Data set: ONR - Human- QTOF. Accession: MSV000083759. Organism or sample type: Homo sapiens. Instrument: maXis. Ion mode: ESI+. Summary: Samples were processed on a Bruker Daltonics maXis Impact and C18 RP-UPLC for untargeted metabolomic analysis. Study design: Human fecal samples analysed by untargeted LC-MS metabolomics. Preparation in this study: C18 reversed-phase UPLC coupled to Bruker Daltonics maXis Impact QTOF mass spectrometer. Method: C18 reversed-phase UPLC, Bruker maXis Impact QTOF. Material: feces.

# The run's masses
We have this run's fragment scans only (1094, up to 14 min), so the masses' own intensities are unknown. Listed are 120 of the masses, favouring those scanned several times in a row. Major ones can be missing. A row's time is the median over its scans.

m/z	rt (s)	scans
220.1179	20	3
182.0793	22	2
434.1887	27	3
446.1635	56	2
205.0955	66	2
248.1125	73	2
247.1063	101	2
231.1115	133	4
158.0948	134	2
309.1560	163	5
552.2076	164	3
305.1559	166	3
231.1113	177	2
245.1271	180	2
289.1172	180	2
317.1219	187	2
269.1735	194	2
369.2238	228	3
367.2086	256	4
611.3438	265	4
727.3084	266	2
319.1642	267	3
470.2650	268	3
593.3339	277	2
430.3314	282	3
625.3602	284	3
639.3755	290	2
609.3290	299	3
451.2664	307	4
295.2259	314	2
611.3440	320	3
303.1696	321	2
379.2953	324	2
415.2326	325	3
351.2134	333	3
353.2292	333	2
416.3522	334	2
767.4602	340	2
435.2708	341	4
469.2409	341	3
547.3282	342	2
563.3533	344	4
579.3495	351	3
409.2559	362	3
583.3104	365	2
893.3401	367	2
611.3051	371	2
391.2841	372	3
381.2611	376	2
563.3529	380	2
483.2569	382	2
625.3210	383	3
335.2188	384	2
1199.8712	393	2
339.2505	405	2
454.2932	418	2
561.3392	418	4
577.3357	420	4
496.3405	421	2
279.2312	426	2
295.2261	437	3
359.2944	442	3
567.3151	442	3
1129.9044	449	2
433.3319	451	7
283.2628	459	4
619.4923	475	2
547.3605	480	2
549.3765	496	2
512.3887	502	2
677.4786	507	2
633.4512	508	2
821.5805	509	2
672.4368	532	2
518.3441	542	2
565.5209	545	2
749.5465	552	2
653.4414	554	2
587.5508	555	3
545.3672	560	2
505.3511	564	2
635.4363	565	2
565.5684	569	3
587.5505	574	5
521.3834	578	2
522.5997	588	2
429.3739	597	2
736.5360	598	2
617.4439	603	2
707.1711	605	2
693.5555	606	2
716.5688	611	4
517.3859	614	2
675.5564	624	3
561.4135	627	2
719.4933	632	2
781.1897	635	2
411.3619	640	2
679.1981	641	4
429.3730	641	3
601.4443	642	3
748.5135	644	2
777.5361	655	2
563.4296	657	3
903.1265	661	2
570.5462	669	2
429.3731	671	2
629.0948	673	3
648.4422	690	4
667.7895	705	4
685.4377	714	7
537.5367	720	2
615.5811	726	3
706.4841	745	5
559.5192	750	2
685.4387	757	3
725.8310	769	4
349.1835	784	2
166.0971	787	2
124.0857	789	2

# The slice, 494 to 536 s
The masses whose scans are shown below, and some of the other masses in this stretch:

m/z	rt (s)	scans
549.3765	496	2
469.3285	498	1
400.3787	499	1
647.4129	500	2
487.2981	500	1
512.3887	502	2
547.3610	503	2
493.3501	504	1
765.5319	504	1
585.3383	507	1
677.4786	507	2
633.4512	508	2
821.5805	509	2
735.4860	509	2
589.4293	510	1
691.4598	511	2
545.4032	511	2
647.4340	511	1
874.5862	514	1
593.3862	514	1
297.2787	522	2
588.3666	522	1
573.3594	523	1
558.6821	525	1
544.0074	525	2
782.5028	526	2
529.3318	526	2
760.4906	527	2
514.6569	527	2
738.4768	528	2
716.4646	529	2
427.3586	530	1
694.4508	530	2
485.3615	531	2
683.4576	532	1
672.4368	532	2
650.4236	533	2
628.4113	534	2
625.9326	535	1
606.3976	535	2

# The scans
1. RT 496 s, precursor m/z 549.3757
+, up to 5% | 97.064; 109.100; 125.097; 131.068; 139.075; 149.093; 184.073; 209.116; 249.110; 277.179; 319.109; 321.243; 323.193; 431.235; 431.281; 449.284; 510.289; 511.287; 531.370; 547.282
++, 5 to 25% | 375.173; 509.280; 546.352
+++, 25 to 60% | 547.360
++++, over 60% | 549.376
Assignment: Best ion formula, uncertain: C30H54NaO7+. Another ion of the same compound would help confirm this.

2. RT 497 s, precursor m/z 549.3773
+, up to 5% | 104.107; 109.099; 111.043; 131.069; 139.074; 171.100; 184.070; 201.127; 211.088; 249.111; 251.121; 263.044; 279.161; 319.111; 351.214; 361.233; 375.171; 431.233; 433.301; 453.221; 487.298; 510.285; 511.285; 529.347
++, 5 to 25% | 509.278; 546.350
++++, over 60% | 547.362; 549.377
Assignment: Best ion formula, uncertain: C30H54NaO7+. Another ion of the same compound would help confirm this.

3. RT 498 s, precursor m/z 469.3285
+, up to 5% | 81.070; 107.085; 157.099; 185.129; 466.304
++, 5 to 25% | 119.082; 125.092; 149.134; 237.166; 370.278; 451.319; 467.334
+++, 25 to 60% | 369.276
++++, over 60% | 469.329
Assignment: By mass alone: 107.085 C8H11+, 81.070 C6H9+.

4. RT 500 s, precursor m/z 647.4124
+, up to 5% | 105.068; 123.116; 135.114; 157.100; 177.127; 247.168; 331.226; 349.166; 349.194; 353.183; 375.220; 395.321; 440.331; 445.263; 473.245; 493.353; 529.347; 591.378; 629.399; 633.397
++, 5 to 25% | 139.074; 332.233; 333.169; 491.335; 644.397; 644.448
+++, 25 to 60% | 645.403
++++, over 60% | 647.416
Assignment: By mass alone: 157.100 C12H13+, 123.116 C9H15+.

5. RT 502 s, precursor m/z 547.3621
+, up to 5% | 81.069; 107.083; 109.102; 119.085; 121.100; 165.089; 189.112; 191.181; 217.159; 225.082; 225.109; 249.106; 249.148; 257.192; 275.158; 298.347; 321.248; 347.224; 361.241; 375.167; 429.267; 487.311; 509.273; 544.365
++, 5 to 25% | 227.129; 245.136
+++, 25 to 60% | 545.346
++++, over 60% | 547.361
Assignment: By mass alone: 119.085 C9H11+, 81.069 C6H9+.

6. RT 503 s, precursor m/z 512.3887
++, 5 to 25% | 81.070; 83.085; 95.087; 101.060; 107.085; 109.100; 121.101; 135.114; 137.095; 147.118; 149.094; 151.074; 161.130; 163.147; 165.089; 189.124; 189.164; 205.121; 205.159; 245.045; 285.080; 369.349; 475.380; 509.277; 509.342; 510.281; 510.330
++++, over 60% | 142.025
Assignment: Best ion formula, uncertain: C29H55NO4P+. This scan alone may not settle the call.
Assigned peaks:
  81.070 = C6H9+
  83.085 = C6H11+
  107.085 = C8H11+
  109.100 = C8H13+
  121.101 = C9H13+
  135.114 = C10H15+
  137.095 = C9H13O+
  142.025 = C2H9NO4P+
  149.094 = C10H13O+
  161.130 = C12H17+
  163.147 = C12H19+
  189.124 = C13H17O+
  369.349 = C27H45+

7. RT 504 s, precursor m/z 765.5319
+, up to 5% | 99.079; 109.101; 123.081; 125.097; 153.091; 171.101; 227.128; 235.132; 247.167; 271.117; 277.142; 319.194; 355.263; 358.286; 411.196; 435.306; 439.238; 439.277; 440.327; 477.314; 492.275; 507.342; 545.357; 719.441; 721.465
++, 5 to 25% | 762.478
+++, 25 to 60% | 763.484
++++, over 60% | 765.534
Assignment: By mass alone: 123.081 C8H11O+, 109.101 C8H13+.

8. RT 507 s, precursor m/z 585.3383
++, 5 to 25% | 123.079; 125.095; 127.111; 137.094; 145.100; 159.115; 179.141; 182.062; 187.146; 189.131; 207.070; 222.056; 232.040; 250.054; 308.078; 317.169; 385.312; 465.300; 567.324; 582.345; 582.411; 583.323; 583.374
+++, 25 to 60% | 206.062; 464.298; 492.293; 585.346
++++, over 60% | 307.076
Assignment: Mass differences fit H2O to 567.324. By mass alone: 145.100 C11H13+. Candidate ion formulas, none certain: C29H49N2O10+, score 0.47.

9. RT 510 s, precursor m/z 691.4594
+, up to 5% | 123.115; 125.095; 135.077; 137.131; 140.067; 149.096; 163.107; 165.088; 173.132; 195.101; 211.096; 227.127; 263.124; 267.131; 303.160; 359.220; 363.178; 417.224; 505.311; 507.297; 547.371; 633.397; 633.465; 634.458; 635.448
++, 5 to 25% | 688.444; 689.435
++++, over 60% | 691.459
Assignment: By mass alone: 137.131 C10H17+.

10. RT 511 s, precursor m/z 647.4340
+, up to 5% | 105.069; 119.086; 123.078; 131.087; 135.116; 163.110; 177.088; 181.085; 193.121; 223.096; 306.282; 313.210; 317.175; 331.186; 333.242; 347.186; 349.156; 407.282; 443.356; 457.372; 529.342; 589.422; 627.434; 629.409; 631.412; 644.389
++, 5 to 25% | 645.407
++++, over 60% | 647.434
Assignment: By mass alone: 135.116 C10H15+, 105.069 C8H9+.

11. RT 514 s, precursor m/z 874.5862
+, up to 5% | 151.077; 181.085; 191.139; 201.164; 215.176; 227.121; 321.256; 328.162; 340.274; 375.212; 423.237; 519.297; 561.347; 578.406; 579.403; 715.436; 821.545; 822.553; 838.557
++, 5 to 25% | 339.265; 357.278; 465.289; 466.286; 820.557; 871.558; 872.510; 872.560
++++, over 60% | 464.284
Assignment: Likely formula C50H83NO9S ([M+H]+, ion C50H84NO9S+). Class: Steroids and steroid derivatives.
Assigned peaks:
  464.284 = C22H42NO9+
  578.406 = C30H60NO7S+
  820.557 = C50H78NO8+
Chance of each structure for C50H83NO9S [M+H]+:
  CC(CCC(=O)OC1CCC2(C)C(CCC3C2CC(O)C2(C)C(C(C)CCC(=O)NCCS(=O)(=O)O)CCC32)C1)C1CCC2C3C(O)CC4CC(O)CCC4(C)C3CCC12C: 0.21
  CC(CCC(=O)OC1CCC2(C)C(C1)CC(O)C1C2CCC2(C)C(C(C)CCC(=O)NCCS(=O)(=O)O)CCC12)C1CCC2C3C(O)CC4CC(O)CCC4(C)C3CCC12C: 0.15
  CC(CCC(=O)OC1CCC2(C)C(CCC3C2CC(O)C2(C)C(C(C)CCC(=O)NCCS(=O)(=O)O)CCC32)C1)C1CCC2C3CCC4CC(O)CCC4(C)C3CC(O)C12C (in silico): 0.04
  CC(CCC(=O)OC1CC2CC(O)CCC2(C)C2CCC3(C)C(C(C)CCC(=O)NCCS(=O)(=O)O)CCC3C12)C1CCC2C3C(O)CC4CC(O)CCC4(C)C3CCC12C: 0.03
  not listed: 0.57

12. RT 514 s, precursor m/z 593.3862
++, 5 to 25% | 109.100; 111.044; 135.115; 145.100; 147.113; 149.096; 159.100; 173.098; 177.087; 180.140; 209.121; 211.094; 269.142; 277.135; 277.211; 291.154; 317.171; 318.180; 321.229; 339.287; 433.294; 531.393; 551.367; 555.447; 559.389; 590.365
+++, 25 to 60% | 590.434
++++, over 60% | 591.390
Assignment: By mass alone: 145.100 C11H13+, 109.100 C8H13+.

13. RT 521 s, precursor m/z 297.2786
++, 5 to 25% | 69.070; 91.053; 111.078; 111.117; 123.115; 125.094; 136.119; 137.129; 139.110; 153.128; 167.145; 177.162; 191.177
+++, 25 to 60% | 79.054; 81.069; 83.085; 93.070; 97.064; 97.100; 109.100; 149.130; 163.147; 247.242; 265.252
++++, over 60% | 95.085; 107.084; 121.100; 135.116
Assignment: A weak lead: FA 18:1 methyl ester, C19H36O2, [M+H]+.
Assigned peaks:
  69.070 = C5H9+
  79.054 = C6H7+
  81.069 = C6H9+
  83.085 = C6H11+
  91.053 = C7H7+
  93.070 = C7H9+
  95.085 = C7H11+
  97.064 = C6H9O+
  97.100 = C7H13+
  107.084 = C8H11+
  109.100 = C8H13+
  111.078 = C7H11O+
  111.117 = C8H15+
  121.100 = C9H13+
  123.115 = C9H15+
  125.094 = C8H13O+
  135.116 = C10H15+
  139.110 = C9H15O+
  149.130 = C11H17+
  163.147 = C12H19+
  247.242 = C18H31+
  265.252 = C18H33O+

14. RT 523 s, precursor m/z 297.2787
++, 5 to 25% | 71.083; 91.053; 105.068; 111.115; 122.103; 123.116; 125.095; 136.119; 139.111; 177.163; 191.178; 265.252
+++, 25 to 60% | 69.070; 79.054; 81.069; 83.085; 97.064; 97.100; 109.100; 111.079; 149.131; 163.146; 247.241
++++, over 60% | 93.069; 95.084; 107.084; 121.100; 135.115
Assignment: Likely formula C19H36O2 ([M+H]+, ion C19H37O2+). Class: Fatty Acyls.
Assigned peaks:
  69.070 = C5H9+
  71.083 = C5H11+
  79.054 = C6H7+
  81.069 = C6H9+
  83.085 = C6H11+
  91.053 = C7H7+
  93.069 = C7H9+
  95.084 = C7H11+
  97.064 = C6H9O+
  97.100 = C7H13+
  105.068 = C8H9+
  107.084 = C8H11+
  109.100 = C8H13+
  111.079 = C7H11O+
  111.115 = C8H15+
  121.100 = C9H13+
  123.116 = C9H15+
  125.095 = C8H13O+
  135.115 = C10H15+
  139.111 = C9H15O+
  149.131 = C11H17+
  163.146 = C12H19+
  247.241 = C18H31+
  265.252 = C18H33O+

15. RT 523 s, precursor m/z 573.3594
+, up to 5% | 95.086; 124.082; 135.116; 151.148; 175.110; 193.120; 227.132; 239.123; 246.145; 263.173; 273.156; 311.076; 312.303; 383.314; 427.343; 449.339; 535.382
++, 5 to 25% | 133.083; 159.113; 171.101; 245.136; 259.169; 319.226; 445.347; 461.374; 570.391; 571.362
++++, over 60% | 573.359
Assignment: By mass alone: 151.148 C11H19+, 135.116 C10H15+, 95.086 C7H11+.

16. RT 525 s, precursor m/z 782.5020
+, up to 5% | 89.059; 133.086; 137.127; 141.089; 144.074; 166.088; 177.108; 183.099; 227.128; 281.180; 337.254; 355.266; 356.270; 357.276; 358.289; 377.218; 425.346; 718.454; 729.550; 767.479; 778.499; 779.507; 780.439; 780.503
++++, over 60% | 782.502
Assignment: By mass alone: 144.074 C5H10N3O2+, 89.059 C4H9O2+. Commonly read as 89.059 (polyethylene glycol unit), though other structures fit.

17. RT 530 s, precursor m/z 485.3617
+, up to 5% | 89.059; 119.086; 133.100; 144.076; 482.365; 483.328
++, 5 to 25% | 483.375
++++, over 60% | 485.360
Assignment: Ion formula C29H50NaO4+; adduct and structure open. Another ion of the same compound would help confirm this.

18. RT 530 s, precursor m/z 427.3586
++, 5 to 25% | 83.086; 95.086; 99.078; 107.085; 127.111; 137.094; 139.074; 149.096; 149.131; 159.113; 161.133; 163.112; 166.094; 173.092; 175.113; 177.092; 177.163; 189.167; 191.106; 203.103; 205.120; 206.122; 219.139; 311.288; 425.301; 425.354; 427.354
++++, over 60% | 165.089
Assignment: Ion formula C29H47O2+; adduct and structure open. This scan alone may not settle the call.
Assigned peaks:
  95.086 = C7H11+
  99.078 = C6H11O+
  107.085 = C8H11+
  127.111 = C8H15O+
  137.094 = C9H13O+
  139.074 = C8H11O2+
  149.096 = C10H13O+
  149.131 = C11H17+
  165.089 = C10H13O2+
  177.163 = C13H21+
  191.106 = C12H15O2+
  203.103 = C13H15O2+
  205.120 = C13H17O2+
  427.354 = C29H47O2+ precursor
Chance of each structure for C29H46O2 [M+H]+:
  CC(C)=CCCC(C)=CCCC(C)CCCC1(C)CCc2c(C)c(O)c(C)c(C)c2O1: 0.21
  CC(C)=CCCC(C)=CCCC(C)=CCCC(C)CCc1c(C)c(O)c(C)c(C)c1O: 0.03
  not listed: 0.76

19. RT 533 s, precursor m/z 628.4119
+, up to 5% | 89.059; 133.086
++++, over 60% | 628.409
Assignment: Best ion formula, uncertain: C30H62NO10S+.
Assigned peaks:
  89.059 = C4H9O2+
  133.086 = C6H13O3+
  628.409 = C30H62NO10S+ precursor
Chance of each structure for C30H58O10S [M+NH4]+:
  CCCCCCCCC=CCCCCCCCCOCCOCCOCCOCCOCCOC(=O)CS(=O)(=O)O: 0.35
  not listed: 0.65

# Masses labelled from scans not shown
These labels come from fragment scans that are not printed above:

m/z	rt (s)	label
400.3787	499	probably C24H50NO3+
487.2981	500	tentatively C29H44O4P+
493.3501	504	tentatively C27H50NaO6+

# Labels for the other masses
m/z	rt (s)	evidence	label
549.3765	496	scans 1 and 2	tentatively C30H54NaO7+
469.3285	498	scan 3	unknown
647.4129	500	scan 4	unknown
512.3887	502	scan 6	tentatively C29H55NO4P+
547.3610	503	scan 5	unknown
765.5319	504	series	probably an ethoxylated polymer, in a series 44.026 Da apart in neutral mass
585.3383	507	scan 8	unknown
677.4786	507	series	probably an ethoxylated polymer, in a series 44.026 Da apart in neutral mass
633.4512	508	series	probably an ethoxylated polymer, in a series 44.026 Da apart in neutral mass
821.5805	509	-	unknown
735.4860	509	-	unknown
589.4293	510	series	probably an ethoxylated polymer, in a series 44.026 Da apart in neutral mass
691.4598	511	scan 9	unknown
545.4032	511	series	probably an ethoxylated polymer, in a series 44.026 Da apart in neutral mass
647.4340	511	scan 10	unknown
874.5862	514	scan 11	probably C50H83NO9S [M+H]+
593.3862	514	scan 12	unknown
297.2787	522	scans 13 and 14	tentatively FA 18:1 methyl ester, C19H36O2 [M+H]+
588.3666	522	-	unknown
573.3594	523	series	probably an ethoxylated polymer, in a series 44.026 Da apart in neutral mass
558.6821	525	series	probably an ethoxylated polymer, in a series 44.026 Da apart in neutral mass
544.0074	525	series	probably an ethoxylated polymer, in a series 44.026 Da apart in neutral mass
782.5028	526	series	probably an ethoxylated polymer, in a series 44.026 Da apart in neutral mass
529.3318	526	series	probably an ethoxylated polymer, in a series 44.026 Da apart in neutral mass
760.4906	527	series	probably an ethoxylated polymer, in a series 44.026 Da apart in neutral mass
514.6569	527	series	probably an ethoxylated polymer, in a series 44.026 Da apart in neutral mass
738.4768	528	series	probably an ethoxylated polymer, in a series 44.026 Da apart in neutral mass
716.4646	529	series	probably an ethoxylated polymer, in a series 44.026 Da apart in neutral mass
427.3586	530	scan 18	probably C29H47O2+
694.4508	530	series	probably an ethoxylated polymer, in a series 44.026 Da apart in neutral mass
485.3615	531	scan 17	probably C29H50NaO4+
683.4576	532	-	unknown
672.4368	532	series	probably an ethoxylated polymer, in a series 44.026 Da apart in neutral mass
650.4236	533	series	probably an ethoxylated polymer, in a series 44.026 Da apart in neutral mass
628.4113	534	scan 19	tentatively C30H62NO10S+, in a PEG-type series, so probably a contaminant
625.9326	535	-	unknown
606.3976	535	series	probably an ethoxylated polymer, in a series 44.026 Da apart in neutral mass